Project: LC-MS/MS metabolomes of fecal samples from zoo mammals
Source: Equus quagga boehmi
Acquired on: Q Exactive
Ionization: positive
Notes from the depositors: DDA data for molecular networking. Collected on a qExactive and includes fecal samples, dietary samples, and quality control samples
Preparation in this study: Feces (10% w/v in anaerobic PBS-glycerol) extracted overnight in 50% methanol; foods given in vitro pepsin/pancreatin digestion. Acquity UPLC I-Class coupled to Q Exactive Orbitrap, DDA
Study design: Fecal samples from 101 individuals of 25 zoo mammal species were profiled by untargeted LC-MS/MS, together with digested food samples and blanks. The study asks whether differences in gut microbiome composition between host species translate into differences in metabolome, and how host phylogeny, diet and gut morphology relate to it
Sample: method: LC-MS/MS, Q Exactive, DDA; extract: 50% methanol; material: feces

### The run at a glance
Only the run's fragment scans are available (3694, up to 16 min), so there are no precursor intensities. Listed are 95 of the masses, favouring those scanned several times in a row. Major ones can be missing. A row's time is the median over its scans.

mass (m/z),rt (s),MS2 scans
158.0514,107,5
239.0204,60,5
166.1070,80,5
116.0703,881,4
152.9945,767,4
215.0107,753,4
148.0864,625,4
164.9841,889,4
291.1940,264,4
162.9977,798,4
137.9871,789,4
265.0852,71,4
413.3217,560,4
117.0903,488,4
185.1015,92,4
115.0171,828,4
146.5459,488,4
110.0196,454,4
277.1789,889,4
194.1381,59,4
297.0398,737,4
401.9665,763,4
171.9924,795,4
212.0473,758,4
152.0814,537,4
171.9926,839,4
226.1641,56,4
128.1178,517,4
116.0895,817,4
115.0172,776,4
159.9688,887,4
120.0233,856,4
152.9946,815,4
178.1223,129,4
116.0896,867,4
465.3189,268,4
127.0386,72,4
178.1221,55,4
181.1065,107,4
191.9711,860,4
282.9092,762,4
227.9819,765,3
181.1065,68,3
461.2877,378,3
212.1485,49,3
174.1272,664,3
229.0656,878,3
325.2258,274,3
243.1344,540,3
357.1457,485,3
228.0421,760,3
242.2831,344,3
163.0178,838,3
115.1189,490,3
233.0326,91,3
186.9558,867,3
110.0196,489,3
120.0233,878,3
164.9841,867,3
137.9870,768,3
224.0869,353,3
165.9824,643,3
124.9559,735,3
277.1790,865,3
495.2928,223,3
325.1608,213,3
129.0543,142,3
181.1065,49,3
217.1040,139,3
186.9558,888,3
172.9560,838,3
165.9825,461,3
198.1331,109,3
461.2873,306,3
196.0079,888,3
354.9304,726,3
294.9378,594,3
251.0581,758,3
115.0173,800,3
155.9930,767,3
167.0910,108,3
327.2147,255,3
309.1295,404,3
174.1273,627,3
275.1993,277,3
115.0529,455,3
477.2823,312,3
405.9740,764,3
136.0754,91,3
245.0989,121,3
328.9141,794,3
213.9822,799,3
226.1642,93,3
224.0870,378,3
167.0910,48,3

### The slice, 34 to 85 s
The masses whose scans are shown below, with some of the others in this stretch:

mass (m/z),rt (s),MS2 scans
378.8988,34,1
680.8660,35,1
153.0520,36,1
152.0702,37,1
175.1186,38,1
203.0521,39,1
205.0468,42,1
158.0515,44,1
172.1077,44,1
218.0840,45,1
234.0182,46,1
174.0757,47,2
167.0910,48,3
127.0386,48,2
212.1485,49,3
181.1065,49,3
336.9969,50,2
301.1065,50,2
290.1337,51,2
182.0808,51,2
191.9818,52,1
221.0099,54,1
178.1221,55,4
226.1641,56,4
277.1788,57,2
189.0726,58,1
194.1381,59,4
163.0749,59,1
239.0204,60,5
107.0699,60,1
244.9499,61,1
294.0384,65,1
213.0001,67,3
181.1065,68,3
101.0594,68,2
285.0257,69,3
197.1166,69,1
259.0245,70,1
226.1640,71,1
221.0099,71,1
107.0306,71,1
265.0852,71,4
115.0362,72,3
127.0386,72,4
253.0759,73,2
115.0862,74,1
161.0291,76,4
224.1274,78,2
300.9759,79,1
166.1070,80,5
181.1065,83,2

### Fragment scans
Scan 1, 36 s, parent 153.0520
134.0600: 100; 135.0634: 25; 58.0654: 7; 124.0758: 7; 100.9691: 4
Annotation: No annotation.

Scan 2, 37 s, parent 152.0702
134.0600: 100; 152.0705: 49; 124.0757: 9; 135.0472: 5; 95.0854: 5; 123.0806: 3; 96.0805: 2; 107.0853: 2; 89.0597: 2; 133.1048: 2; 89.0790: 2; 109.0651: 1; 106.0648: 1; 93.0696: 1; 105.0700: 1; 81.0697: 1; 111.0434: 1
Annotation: [M+H]+ of C8H9NO2, probably N-Methylanthranilic Acid, CNc1ccccc1C(=O)O.
Possible structures for C8H9NO2 [M+H]+ (probability): N-Methylanthranilic Acid, CNc1ccccc1C(=O)O (77%); 1,3-dihydroindole-2,2-diol, OC1(O)Cc2ccccc2N1 (5%); other (18%)

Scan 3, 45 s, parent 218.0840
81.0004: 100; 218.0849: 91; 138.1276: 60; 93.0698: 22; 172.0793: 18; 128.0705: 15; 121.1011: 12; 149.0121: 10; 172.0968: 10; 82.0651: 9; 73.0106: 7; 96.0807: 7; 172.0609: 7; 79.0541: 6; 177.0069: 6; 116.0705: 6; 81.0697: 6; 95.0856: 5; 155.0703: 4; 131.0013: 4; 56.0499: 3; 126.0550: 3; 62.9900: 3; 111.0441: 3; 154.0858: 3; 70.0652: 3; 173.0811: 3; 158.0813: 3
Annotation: Assigned ions: 138.1276 C9H16N+, 81.0004 CH5O2S+. Likely formula C9H15NO3S ([M+H]+, ion C9H16NO3S+).

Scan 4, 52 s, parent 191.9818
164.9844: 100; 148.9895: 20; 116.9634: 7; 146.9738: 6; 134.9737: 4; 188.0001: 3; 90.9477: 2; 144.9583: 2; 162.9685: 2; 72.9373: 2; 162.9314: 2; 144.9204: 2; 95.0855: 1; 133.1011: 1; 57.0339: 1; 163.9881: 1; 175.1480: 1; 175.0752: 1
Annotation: Likely inorganic or metal-containing ion.

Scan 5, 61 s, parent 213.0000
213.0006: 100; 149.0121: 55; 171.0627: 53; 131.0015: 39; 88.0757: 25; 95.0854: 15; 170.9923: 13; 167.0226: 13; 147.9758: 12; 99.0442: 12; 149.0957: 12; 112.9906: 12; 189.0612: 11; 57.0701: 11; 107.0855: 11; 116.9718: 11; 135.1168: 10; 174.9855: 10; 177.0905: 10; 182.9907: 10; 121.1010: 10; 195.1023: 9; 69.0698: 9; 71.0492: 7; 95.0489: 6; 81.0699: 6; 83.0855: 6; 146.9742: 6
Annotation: Mass differences fit CH2O to 182.9907.

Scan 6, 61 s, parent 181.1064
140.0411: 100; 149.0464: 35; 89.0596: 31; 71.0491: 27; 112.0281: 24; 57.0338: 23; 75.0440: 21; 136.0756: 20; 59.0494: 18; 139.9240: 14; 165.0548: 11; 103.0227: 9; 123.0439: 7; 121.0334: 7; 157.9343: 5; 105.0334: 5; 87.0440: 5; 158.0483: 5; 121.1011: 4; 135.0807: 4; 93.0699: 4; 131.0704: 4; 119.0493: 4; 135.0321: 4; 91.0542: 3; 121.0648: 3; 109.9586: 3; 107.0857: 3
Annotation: Tentative composition C7H17O5+. A better scan would help confirm this. Much of the strong signal is not assigned to this ion.

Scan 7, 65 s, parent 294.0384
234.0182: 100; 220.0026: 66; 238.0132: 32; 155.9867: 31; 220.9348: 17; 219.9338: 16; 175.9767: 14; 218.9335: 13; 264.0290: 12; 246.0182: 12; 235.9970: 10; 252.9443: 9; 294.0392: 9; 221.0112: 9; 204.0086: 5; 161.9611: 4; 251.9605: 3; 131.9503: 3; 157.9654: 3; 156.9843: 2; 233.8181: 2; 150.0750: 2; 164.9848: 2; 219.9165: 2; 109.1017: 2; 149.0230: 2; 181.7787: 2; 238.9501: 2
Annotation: Mass differences fit CH2O to 264.0290, C2H4O2 to 234.0182.

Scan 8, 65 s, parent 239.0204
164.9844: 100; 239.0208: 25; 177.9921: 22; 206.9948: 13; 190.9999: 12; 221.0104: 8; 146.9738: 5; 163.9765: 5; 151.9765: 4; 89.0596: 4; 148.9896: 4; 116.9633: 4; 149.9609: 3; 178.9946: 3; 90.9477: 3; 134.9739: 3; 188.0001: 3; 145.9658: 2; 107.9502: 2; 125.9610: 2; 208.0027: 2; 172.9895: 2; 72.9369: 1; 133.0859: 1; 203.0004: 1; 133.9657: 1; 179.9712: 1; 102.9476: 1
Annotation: Likely iron adduct ion: FeC6H15O6+.

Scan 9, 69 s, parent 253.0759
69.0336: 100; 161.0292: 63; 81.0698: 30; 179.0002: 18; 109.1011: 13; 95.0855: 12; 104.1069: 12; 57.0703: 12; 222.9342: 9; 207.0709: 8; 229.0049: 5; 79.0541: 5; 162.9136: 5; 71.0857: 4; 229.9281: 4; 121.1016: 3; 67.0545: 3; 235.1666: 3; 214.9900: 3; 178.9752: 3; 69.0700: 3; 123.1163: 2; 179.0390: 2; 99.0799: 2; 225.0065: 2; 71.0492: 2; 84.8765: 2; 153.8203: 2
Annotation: Low-mass fragments fit 109.1011 C8H13+, 95.0855 C7H11+, 81.0698 C6H9+, 69.0336 C4H5O+, 57.0703 C4H9+.

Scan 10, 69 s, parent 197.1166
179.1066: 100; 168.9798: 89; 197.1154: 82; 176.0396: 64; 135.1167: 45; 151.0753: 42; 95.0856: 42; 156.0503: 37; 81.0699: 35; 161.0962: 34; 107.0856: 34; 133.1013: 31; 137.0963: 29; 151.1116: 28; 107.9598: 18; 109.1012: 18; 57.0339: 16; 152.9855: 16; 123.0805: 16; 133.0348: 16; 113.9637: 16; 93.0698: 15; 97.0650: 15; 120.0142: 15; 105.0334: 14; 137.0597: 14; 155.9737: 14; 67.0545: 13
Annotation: Mass differences fit H2O to 179.1066, 2 H2O to 161.0962, C2H6O to 151.0753, CH2O2 + H2O to 133.1013. Low-mass fragments fit 135.1167 C10H15+, 133.1013 C10H13+, 107.0856 C8H11+, 95.0856 C7H11+, 81.0699 C6H9+.

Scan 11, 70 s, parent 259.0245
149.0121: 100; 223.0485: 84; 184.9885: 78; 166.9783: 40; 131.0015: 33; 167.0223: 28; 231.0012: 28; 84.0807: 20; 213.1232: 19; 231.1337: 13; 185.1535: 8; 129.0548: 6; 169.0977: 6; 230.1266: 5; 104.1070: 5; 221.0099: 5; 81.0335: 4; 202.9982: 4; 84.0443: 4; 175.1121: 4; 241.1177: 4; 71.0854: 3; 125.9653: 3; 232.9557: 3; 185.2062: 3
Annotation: Likely metal adduct ion.

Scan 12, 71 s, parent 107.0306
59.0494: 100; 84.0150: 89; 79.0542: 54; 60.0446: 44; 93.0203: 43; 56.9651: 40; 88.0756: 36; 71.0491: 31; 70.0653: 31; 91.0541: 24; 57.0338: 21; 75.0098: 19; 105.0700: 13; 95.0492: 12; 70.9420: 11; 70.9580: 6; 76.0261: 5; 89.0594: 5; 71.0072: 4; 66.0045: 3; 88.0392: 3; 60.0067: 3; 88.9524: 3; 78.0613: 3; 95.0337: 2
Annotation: Unassigned.

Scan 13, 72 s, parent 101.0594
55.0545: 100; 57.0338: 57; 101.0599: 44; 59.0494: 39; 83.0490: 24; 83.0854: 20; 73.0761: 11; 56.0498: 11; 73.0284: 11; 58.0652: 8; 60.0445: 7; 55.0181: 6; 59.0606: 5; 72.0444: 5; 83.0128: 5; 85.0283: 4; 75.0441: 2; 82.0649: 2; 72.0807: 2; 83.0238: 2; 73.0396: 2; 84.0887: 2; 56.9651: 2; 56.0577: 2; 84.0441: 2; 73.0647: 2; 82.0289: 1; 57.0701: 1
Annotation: Peaks explained: 83.0490 C5H7O+, 73.0284 C3H5O2+, 59.0494 C3H7O+, 57.0338 C3H5O+, 55.0545 C4H7+, 55.0181 C3H3O+. Likely formula C5H8O2 ([M+H]+, ion C5H9O2+).
Possible structures (probability): 3-Hydroxy-2-methyl-[S-(R,R)]-butanoic acid, CC(O)C(C)C(=O)O as [M+H-H2O]+ (7%); 5-valerolactone, O=C1CCCCO1 as [M+H]+ (5%); CCC(=O)C(C)=O as [M+H]+ (4%); Coffee furanone, CC1OCCC1=O as [M+H]+ (3%); other (81%)

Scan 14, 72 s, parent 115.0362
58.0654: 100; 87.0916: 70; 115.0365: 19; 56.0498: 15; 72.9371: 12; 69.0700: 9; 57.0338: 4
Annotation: Unassigned.

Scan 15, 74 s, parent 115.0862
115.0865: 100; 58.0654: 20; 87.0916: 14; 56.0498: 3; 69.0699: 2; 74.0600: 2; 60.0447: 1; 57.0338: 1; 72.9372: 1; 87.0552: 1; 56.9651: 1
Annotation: Assigned product ions: 87.0916 C4H11N2+, 74.0600 C3H8NO+, 58.0654 C3H8N+, 56.0498 C3H6N+. Tentatively 1,3-Dimethyl-2-imidazolidinone, CN1CCN(C)C1=O (C5H10N2O, [M+H]+).
Possible structures for C5H10N2O [M+H]+ (probability): 1,3-Dimethyl-2-imidazolidinone, CN1CCN(C)C1=O (67%); 1-methylpiperazin-2-one, CN1CCNCC1=O (7%); other (26%)

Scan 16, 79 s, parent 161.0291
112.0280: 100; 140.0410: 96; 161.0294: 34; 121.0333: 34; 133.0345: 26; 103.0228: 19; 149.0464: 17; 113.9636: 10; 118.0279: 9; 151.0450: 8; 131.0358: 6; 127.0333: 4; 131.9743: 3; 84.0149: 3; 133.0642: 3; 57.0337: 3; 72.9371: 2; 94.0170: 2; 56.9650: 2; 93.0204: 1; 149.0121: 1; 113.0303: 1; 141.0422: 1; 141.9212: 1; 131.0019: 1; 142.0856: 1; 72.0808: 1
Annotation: Likely magnesium adduct ion: MgC5H8NO2Na+.

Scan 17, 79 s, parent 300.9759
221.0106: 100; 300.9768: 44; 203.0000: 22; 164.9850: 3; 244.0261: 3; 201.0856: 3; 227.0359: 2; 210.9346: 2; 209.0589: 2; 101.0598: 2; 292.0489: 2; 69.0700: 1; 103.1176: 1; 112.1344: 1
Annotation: Mass differences fit HPO3 to 221.0106, H3PO4 to 203.0000.

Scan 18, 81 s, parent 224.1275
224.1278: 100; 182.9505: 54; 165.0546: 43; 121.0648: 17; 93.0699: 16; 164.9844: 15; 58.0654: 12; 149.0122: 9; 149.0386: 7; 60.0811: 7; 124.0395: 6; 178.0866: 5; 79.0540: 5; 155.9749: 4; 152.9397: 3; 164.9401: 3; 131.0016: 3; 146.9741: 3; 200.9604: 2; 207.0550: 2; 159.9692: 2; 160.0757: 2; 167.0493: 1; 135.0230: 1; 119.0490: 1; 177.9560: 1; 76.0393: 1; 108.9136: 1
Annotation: Ion formula C12H18NO3+; adduct and structure open. A better scan would help confirm this.
Possible structures for C12H18NO3 [M]+ (probability): tyrosine betaine, C[N+](C)(C)C(Cc1ccc(O)cc1)C(=O)O (9%); C[N+](C)(C)CC(OC(=O)O)c1ccccc1 (in silico) (4%); other (87%)

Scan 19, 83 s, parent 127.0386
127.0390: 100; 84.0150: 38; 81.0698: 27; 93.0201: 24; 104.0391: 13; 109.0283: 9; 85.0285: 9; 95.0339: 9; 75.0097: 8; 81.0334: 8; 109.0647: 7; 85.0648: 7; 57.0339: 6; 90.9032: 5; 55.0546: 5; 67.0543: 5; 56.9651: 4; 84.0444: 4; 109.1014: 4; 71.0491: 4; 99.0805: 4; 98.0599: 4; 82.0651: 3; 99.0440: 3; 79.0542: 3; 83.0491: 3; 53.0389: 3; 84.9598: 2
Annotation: Ion formula C6H7O3+; adduct and structure open.

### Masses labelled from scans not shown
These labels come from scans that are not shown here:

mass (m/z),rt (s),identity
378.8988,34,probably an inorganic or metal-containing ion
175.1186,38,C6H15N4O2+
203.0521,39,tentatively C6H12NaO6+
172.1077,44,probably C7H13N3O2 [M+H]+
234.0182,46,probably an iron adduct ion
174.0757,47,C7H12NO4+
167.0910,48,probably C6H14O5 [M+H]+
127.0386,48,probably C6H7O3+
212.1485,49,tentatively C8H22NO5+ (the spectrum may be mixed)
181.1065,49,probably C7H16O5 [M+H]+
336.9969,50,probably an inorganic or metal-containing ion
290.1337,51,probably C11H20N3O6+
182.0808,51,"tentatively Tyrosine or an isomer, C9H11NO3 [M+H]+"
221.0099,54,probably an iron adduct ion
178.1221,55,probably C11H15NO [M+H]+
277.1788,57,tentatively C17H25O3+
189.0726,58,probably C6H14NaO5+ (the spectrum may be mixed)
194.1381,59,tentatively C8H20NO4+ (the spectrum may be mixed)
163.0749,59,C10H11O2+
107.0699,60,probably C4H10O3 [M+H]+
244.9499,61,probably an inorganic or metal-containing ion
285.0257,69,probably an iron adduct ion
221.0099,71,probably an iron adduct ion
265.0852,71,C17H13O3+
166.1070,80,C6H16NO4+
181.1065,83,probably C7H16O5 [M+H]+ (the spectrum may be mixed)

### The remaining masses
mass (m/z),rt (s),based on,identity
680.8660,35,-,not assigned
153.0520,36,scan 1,not assigned
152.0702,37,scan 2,"likely N-Methylanthranilic Acid, C8H9NO2 [M+H]+"
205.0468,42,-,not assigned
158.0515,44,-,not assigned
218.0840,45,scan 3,probably C9H15NO3S [M+H]+
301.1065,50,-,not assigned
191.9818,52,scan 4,probably an inorganic or metal-containing ion
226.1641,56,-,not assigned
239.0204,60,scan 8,probably an iron adduct ion
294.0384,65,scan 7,not assigned
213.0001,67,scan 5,not assigned
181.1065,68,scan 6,tentatively C7H17O5+ (the spectrum may be mixed)
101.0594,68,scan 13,probably C5H8O2 [M+H]+
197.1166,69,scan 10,not assigned
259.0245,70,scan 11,probably a metal adduct ion
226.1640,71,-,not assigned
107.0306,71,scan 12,not assigned
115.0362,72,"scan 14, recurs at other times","not assigned (perhaps background, or a peak's tail)"
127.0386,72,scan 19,probably C6H7O3+
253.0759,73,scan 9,not assigned
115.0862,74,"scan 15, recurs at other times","tentatively 1,3-Dimethyl-2-imidazolidinone, C5H10N2O [M+H]+ (perhaps background, or a peak's tail)"
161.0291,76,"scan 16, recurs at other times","probably a magnesium adduct ion (perhaps background, or a peak's tail)"
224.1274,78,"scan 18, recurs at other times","probably C12H18NO3+ (perhaps background, or a peak's tail)"
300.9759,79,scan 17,not assigned